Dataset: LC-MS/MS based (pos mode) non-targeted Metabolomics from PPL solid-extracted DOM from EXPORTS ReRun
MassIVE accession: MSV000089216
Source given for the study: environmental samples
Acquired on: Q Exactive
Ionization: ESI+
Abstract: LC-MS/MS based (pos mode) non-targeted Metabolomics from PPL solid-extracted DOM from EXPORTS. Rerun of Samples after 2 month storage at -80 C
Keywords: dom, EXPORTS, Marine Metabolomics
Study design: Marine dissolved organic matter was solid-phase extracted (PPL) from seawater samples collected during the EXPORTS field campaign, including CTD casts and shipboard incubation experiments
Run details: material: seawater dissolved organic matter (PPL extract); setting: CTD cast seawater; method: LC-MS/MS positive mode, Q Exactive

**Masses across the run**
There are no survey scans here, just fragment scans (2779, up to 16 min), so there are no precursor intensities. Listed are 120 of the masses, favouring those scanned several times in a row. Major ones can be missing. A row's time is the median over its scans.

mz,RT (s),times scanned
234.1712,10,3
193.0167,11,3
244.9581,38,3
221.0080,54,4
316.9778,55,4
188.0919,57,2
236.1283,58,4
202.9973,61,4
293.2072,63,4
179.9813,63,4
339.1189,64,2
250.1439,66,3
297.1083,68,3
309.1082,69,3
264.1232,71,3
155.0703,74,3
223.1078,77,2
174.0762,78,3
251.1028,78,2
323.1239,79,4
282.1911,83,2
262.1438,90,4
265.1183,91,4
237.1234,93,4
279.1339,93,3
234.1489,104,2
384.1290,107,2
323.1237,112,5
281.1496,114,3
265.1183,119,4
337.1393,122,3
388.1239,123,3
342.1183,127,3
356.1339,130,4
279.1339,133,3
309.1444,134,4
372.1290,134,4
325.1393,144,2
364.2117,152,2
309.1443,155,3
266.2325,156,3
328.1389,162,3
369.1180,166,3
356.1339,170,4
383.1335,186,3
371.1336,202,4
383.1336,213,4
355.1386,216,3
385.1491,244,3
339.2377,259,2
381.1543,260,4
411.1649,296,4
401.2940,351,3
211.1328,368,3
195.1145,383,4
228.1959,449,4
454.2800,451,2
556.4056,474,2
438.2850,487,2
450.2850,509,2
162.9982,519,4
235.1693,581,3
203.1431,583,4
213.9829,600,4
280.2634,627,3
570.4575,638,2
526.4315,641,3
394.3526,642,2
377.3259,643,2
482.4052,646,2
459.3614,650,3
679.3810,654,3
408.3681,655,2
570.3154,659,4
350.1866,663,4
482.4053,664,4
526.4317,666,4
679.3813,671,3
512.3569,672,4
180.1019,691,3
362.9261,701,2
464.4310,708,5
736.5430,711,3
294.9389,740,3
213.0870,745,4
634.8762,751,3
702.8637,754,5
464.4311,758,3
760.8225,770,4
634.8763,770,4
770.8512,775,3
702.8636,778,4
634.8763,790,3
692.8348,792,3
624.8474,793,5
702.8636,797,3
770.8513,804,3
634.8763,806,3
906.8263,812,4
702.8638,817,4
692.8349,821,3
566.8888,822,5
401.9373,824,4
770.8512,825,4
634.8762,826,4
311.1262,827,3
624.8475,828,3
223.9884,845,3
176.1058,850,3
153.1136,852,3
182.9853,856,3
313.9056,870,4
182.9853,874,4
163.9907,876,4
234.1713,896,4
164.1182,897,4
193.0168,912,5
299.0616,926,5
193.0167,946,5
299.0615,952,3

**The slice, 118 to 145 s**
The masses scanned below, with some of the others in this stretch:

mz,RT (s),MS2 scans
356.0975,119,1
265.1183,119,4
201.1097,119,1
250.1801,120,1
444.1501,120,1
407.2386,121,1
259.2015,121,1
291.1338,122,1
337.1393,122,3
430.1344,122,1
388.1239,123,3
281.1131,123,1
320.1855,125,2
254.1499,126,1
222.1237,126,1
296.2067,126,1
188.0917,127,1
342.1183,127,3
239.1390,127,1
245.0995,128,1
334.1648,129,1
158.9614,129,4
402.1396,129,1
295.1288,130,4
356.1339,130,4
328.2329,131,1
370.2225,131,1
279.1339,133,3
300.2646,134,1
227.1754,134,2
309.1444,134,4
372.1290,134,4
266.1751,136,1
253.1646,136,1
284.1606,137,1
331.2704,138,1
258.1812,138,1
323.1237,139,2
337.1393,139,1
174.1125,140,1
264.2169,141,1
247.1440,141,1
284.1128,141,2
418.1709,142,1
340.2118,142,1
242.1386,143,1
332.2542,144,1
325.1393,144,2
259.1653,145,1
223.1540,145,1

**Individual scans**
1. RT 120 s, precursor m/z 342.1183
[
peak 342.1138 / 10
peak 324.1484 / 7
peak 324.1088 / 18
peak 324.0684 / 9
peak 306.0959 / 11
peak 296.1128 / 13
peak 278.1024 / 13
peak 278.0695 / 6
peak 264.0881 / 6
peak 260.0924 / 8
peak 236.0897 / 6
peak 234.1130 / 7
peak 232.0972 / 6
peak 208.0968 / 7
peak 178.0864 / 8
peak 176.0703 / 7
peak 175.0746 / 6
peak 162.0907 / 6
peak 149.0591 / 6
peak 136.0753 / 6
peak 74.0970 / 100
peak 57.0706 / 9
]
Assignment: Likely formula C15H19NO8 ([M+H]+, ion C15H20NO8+).
Peaks:
m/z 324.1088 C15H18NO7+ (H2O lost)
m/z 296.1128 C14H18NO6+ (CH2O2 lost)
m/z 278.1024 C14H16NO5+ (CH2O2 + H2O lost)
m/z 264.0881 C13H14NO5+ (C2H6O3 lost)
m/z 260.0924 C14H14NO4+
m/z 234.1130 C13H16NO3+
m/z 232.0972 C13H14NO3+
m/z 208.0968 C11H14NO3+
m/z 178.0864 C10H12NO2+
m/z 176.0703 C10H10NO2+
m/z 162.0907 C10H12NO+
m/z 149.0591 C9H9O2+
m/z 136.0753 C8H10NO+
m/z 74.0970 C4H12N+
m/z 57.0706 C4H9+

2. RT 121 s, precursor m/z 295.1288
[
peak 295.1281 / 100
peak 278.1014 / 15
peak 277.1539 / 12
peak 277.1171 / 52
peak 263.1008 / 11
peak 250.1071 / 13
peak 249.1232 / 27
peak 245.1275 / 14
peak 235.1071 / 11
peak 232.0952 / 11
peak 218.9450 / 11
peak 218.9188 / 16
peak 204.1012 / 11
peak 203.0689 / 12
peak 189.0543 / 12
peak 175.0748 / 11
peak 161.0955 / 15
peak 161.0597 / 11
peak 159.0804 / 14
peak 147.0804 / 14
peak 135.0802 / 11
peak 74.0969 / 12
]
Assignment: Likely formula C14H18N2O5 ([M+H]+, ion C14H19N2O5+).
Peaks:
m/z 295.1281 C14H19N2O5+ precursor
m/z 250.1071 C13H16NO4+ (CH3NO lost)
m/z 249.1232 C13H17N2O3+ (CH2O2 lost)
m/z 189.0543 C11H9O3+
m/z 175.0748 C11H11O2+
m/z 161.0955 C11H13O+
m/z 161.0597 C10H9O2+
m/z 159.0804 C11H11O+
m/z 147.0804 C10H11O+
m/z 135.0802 C9H11O+
m/z 74.0969 C4H12N+

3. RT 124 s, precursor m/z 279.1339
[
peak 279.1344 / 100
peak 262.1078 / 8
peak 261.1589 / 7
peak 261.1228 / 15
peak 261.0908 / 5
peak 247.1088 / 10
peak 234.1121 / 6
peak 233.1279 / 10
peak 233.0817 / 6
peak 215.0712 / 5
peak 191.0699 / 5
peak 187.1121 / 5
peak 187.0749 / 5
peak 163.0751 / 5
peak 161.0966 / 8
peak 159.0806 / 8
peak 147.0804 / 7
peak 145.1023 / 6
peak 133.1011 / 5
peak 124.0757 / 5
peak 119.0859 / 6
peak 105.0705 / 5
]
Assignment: Likely formula C14H18N2O4 ([M+H]+, ion C14H19N2O4+).
Peaks:
m/z 279.1344 C14H19N2O4+ precursor
m/z 262.1078 C14H16NO4+ (NH3 lost)
m/z 247.1088 C13H15N2O3+ (CH4O lost)
m/z 234.1121 C13H16NO3+ (CH3NO lost)
m/z 233.1279 C13H17N2O2+ (CH2O2 lost)
m/z 233.0817 C13H13O4+ (CH6N2 lost)
m/z 215.0712 C13H11O3+
m/z 191.0699 C11H11O3+ (C3H8N2O lost)
m/z 187.1121 C13H15O+ (CH4N2O3 lost)
m/z 187.0749 C12H11O2+ (C2H8N2O2 lost)
m/z 163.0751 C10H11O2+
m/z 161.0966 C11H13O+
m/z 159.0806 C11H11O+
m/z 147.0804 C10H11O+
m/z 145.1023 C11H13+
m/z 133.1011 C10H13+
m/z 124.0757 C7H10NO+
m/z 119.0859 C9H11+
m/z 105.0705 C8H9+

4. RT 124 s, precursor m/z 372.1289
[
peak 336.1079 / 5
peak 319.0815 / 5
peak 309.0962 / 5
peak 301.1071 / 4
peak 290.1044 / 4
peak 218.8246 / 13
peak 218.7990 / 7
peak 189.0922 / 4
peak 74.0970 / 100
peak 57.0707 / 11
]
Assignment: Best ion formula, uncertain: C16H22NO9+. This scan alone may not settle the call.
Peaks:
m/z 336.1079 C16H18NO7+ (2 H2O lost)
m/z 319.0815 C16H15O7+ (2 H2O + NH3 lost)
m/z 189.0922 C12H13O2+
m/z 57.0707 C4H9+

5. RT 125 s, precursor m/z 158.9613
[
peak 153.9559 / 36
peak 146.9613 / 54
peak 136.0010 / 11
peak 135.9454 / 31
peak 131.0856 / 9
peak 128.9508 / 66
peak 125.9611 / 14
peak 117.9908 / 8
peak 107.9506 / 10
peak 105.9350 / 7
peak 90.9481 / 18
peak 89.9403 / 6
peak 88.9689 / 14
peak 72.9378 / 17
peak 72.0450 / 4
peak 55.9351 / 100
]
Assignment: Likely salt cluster ion.

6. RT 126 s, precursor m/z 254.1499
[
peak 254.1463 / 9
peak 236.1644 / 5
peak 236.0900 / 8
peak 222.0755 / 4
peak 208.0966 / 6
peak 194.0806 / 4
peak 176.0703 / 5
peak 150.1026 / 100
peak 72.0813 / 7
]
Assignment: Best ion formula, uncertain: C12H20N3O3+. This ion alone may not settle the call.
Peaks:
m/z 208.0966 C11H14NO3+ (CH6N2 lost)
m/z 194.0806 C10H12NO3+ (C2H8N2 lost)
m/z 176.0703 C10H10NO2+
m/z 150.1026 C8H12N3+
m/z 72.0813 C4H10N+

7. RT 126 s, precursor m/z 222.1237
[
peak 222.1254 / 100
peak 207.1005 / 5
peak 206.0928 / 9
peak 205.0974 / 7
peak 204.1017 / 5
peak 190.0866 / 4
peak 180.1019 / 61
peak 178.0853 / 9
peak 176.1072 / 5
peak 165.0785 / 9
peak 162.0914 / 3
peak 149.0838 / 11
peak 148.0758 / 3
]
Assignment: Composition C11H16N3O2+; not identified further.
Peaks:
m/z 222.1254 C11H16N3O2+ precursor
m/z 206.0928 C10H12N3O2+ (CH4 lost)
m/z 205.0974 C11H13N2O2+ (NH3 lost)
m/z 180.1019 C10H14NO2+ (CH2N2 lost)
m/z 165.0785 C9H11NO2+•
m/z 162.0914 C10H12NO+ (CH4N2O lost)
m/z 149.0838 C9H11NO+•
m/z 148.0758 C9H10NO+ (C2H6N2O lost)

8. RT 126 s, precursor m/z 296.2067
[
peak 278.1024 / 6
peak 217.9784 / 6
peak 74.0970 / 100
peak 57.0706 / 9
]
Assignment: Small ions: 74.0970 C4H12N+. Formula candidates: C13H30NO6+ 0.28. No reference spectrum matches.

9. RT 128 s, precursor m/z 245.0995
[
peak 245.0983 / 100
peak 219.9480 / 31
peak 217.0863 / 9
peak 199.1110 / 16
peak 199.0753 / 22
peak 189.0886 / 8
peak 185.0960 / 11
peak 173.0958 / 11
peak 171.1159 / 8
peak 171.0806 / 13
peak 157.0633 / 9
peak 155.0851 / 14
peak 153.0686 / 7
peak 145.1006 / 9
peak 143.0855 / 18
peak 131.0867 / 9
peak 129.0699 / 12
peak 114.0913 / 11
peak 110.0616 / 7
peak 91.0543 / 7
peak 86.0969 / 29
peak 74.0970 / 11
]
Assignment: Small ions: 143.0855 C11H11+, 129.0699 C10H9+, 114.0913 C6H12NO+, 91.0543 C7H7+, 86.0969 C5H12N+, 74.0970 C4H12N+. No confident formula. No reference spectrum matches.

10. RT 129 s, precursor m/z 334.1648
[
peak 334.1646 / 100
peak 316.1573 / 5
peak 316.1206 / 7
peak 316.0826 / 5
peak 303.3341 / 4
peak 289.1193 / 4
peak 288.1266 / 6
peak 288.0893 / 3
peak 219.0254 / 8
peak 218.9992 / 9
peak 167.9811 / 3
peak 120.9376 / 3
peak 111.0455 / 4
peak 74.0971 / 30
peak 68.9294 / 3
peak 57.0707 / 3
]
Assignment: Best ion formula, uncertain: C18H24NO5+. This scan alone may not settle the call.

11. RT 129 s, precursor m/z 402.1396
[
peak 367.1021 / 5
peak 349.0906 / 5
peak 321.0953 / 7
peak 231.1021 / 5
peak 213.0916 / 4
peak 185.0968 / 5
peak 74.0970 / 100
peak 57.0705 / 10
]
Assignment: Best ion formula, uncertain: C17H24NO10+. This ion alone may not settle the call.
Peaks:
m/z 367.1021 C17H19O9+ (H2O + NH3 lost)
m/z 231.1021 C14H15O3+
m/z 213.0916 C14H13O2+
m/z 185.0968 C13H13O+
m/z 74.0970 C4H12N+
m/z 57.0705 C4H9+

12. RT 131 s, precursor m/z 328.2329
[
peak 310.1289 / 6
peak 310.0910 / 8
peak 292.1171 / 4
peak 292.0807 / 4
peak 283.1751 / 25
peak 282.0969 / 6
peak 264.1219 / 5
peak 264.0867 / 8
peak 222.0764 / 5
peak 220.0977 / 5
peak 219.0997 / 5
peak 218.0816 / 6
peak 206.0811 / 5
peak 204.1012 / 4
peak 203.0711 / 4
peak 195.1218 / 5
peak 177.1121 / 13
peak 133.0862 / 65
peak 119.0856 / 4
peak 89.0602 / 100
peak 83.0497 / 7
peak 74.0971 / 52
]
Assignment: Best ion formula, uncertain: C14H34NO7+. This scan alone may not settle the call.
Peaks:
m/z 283.1751 C12H27O7+ (C2H7N lost)
m/z 177.1121 C8H17O4+
m/z 133.0862 C6H13O3+
m/z 119.0856 C9H11+
m/z 89.0602 C4H9O2+
m/z 83.0497 C5H7O+

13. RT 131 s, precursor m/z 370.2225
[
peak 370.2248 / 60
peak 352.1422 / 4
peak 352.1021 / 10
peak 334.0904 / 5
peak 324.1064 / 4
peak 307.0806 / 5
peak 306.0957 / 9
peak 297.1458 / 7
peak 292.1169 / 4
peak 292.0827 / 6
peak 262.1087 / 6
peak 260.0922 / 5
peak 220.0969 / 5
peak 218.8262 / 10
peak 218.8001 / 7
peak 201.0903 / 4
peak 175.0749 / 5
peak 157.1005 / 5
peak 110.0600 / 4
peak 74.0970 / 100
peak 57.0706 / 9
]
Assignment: Best ion formula, uncertain: C19H32NO6+.
Peaks:
m/z 370.2248 C19H32NO6+ precursor
m/z 175.0749 C11H11O2+
m/z 110.0600 C6H8NO+
m/z 74.0970 C4H12N+
m/z 57.0706 C4H9+

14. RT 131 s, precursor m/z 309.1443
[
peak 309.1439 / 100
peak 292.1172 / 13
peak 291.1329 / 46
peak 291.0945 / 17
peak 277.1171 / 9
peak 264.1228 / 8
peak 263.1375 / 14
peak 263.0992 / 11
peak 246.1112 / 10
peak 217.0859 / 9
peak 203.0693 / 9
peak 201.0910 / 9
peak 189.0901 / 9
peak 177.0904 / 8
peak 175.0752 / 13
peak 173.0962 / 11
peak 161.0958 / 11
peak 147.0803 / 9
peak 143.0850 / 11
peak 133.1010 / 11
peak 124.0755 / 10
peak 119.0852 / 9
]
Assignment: Best ion formula, uncertain: C15H21N2O5+.
Peaks:
m/z 309.1439 C15H21N2O5+ precursor
m/z 264.1228 C14H18NO4+ (CH3NO lost)
m/z 217.0859 C13H13O3+ (C2H8N2O2 lost)
m/z 201.0910 C13H13O2+
m/z 177.0904 C11H13O2+
m/z 175.0752 C11H11O2+
m/z 173.0962 C12H13O+
m/z 161.0958 C11H13O+
m/z 147.0803 C10H11O+
m/z 143.0850 C11H11+
m/z 133.1010 C10H13+
m/z 124.0755 C7H10NO+
m/z 119.0852 C9H11+

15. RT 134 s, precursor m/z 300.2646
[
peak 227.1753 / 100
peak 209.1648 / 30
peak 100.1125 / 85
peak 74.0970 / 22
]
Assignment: Formula candidates: C16H34N3O2+ 0.79. Top candidate: [M+H]+ of C16H33N3O2. Under C16H34N3O2+: fragment formulas: 227.1753 C12H23N2O2+, 100.1125 C6H14N+, 74.0970 C4H12N+. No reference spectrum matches.

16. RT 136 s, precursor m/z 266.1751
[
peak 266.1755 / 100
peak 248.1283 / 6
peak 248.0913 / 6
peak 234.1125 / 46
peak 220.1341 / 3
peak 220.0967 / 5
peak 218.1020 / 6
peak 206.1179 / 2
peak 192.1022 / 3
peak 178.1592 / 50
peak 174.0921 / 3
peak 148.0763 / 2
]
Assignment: Composition C15H24NO3+; not identified further.

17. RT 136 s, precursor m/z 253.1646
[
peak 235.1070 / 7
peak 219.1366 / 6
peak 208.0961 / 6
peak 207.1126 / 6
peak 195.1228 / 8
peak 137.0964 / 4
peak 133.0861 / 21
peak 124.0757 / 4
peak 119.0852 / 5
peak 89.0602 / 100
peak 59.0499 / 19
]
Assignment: Likely formula C11H24O6 ([M+H]+, ion C11H25O6+).
Peaks:
m/z 195.1228 C8H19O5+ (C3H6O lost)
m/z 137.0964 C9H13O+
m/z 133.0861 C6H13O3+
m/z 119.0852 C9H11+
m/z 89.0602 C4H9O2+
m/z 59.0499 C3H7O+
Ranked candidates for C11H24O6 [M+H]+:
CC(CO)OCCOCCOCCOCCO (in silico), p=0.07
OCCCOCCOCCOCCOCCO (in silico), p=0.03
none of these, p=0.90

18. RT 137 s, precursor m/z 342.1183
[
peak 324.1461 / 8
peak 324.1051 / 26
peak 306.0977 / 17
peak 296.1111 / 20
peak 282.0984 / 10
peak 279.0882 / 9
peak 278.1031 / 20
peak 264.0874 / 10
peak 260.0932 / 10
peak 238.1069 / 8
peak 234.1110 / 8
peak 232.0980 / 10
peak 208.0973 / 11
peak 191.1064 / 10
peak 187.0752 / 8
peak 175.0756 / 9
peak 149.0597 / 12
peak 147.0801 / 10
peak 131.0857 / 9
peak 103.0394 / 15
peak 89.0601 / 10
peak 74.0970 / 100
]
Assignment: Likely formula C15H19NO8 ([M+H]+, ion C15H20NO8+).
Peaks:
m/z 306.0977 C15H16NO6+ (2 H2O lost)
m/z 282.0984 C13H16NO6+ (C2H4O2 lost)
m/z 278.1031 C14H16NO5+ (CH2O2 + H2O lost)
m/z 264.0874 C13H14NO5+ (C2H6O3 lost)
m/z 260.0932 C14H14NO4+
m/z 238.1069 C12H16NO4+
m/z 232.0980 C13H14NO3+
m/z 208.0973 C11H14NO3+
m/z 191.1064 C12H15O2+
m/z 187.0752 C12H11O2+
m/z 175.0756 C11H11O2+
m/z 149.0597 C9H9O2+
m/z 147.0801 C10H11O+
m/z 131.0857 C10H11+
m/z 103.0394 C4H7O3+
m/z 89.0601 C4H9O2+
m/z 74.0970 C4H12N+

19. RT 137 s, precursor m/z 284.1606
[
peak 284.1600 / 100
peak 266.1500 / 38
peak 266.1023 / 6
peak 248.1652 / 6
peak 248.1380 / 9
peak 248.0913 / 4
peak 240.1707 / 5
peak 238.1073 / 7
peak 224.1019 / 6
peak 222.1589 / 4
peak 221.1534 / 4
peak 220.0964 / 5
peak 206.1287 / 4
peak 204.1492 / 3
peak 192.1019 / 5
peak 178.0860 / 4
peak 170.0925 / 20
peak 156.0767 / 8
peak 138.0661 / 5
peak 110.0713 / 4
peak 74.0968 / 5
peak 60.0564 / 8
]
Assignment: Neutral losses: H2O to 266.1500, CO2 to 240.1707. Formula candidates: C13H22N3O4+ 0.91. Top candidate: [M+H]+ of C13H21N3O4. Under C13H22N3O4+: assigned product ions: 266.1500 C13H20N3O3+, 240.1707 C12H22N3O2+, 238.1073 C12H16NO4+, 220.0964 C12H14NO3+, 206.1287 C11H16N3O+, 204.1492 C12H18N3+, 192.1019 C11H14NO2+, 178.0860 C10H12NO2+, 170.0925 C7H12N3O2+, 156.0767 C6H10N3O2+, 138.0661 C6H8N3O+, 110.0713 C5H8N3+, 74.0968 C4H12N+. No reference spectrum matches.

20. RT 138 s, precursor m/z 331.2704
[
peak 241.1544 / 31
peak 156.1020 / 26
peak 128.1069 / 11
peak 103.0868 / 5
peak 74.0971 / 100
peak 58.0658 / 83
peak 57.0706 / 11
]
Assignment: Small ions: 156.1020 C8H14NO2+, 128.1069 C7H14NO+, 74.0971 C4H12N+. No confident formula. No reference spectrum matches.

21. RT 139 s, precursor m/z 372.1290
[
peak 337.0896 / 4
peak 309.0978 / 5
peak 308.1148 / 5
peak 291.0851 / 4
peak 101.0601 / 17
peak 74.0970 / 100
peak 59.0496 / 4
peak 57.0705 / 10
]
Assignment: Best ion formula, uncertain: C16H22NO9+.
Peaks:
m/z 309.0978 C15H17O7+ (CH5NO2 lost)
m/z 101.0601 C5H9O2+
m/z 74.0970 C4H12N+
m/z 59.0496 C3H7O+
m/z 57.0705 C4H9+

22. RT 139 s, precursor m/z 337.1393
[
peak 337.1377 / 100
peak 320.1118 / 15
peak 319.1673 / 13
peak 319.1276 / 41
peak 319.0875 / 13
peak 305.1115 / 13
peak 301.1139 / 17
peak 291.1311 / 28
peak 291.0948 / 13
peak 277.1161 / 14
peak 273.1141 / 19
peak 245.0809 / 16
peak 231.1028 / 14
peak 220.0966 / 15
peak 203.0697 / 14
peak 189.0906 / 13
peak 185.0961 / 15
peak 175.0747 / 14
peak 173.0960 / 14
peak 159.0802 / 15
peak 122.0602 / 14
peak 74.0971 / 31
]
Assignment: Small ions: 173.0960 C12H13O+, 122.0602 C7H8NO+. No confident formula. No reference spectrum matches.

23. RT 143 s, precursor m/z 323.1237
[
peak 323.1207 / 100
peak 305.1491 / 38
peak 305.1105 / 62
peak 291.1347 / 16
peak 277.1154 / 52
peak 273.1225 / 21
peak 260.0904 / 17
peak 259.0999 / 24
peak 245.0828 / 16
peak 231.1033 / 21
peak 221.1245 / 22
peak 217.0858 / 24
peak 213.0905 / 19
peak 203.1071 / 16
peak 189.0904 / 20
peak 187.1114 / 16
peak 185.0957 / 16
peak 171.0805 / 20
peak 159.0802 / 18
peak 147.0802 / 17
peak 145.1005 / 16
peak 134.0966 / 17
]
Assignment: Small ions: 134.0966 C9H12N+. No confident formula. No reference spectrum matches.

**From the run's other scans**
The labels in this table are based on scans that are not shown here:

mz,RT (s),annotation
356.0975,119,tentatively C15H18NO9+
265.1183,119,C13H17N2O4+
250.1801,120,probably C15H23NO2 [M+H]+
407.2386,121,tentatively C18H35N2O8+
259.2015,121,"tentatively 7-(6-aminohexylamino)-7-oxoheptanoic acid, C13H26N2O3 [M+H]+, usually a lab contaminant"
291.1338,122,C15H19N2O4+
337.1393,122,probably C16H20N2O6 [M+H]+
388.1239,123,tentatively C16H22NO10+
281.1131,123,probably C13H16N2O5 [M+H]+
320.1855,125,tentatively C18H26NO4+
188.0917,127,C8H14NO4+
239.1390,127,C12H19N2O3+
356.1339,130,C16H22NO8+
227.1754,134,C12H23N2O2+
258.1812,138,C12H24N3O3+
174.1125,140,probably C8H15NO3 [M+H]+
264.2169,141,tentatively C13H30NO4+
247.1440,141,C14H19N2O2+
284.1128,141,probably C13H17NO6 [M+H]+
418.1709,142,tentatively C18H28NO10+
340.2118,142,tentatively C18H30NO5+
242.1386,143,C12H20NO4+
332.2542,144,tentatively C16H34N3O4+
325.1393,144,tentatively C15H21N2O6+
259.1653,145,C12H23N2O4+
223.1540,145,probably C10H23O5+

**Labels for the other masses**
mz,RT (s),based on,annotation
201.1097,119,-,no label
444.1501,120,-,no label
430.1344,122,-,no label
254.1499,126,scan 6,tentatively C12H20N3O3+
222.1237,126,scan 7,C11H16N3O2+
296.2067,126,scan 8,no label
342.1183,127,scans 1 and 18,probably C15H19NO8 [M+H]+
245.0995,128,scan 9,no label
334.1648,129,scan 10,tentatively C18H24NO5+
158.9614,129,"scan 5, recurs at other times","probably a salt cluster ion (perhaps background, or a peak's tail)"
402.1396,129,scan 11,tentatively C17H24NO10+
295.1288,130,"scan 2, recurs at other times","probably C14H18N2O5 [M+H]+ (perhaps background, or a peak's tail)"
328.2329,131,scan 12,"tentatively C14H34NO7+, in a PEG-type series, so probably a contaminant"
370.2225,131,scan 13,tentatively C19H32NO6+
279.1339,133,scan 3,probably C14H18N2O4 [M+H]+
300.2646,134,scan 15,no label
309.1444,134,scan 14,tentatively C15H21N2O5+
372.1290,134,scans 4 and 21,tentatively C16H22NO9+
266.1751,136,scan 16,probably C15H24NO3+
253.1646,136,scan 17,probably C11H24O6 [M+H]+
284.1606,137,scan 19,no label
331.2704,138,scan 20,no label
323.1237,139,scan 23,no label
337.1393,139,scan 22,no label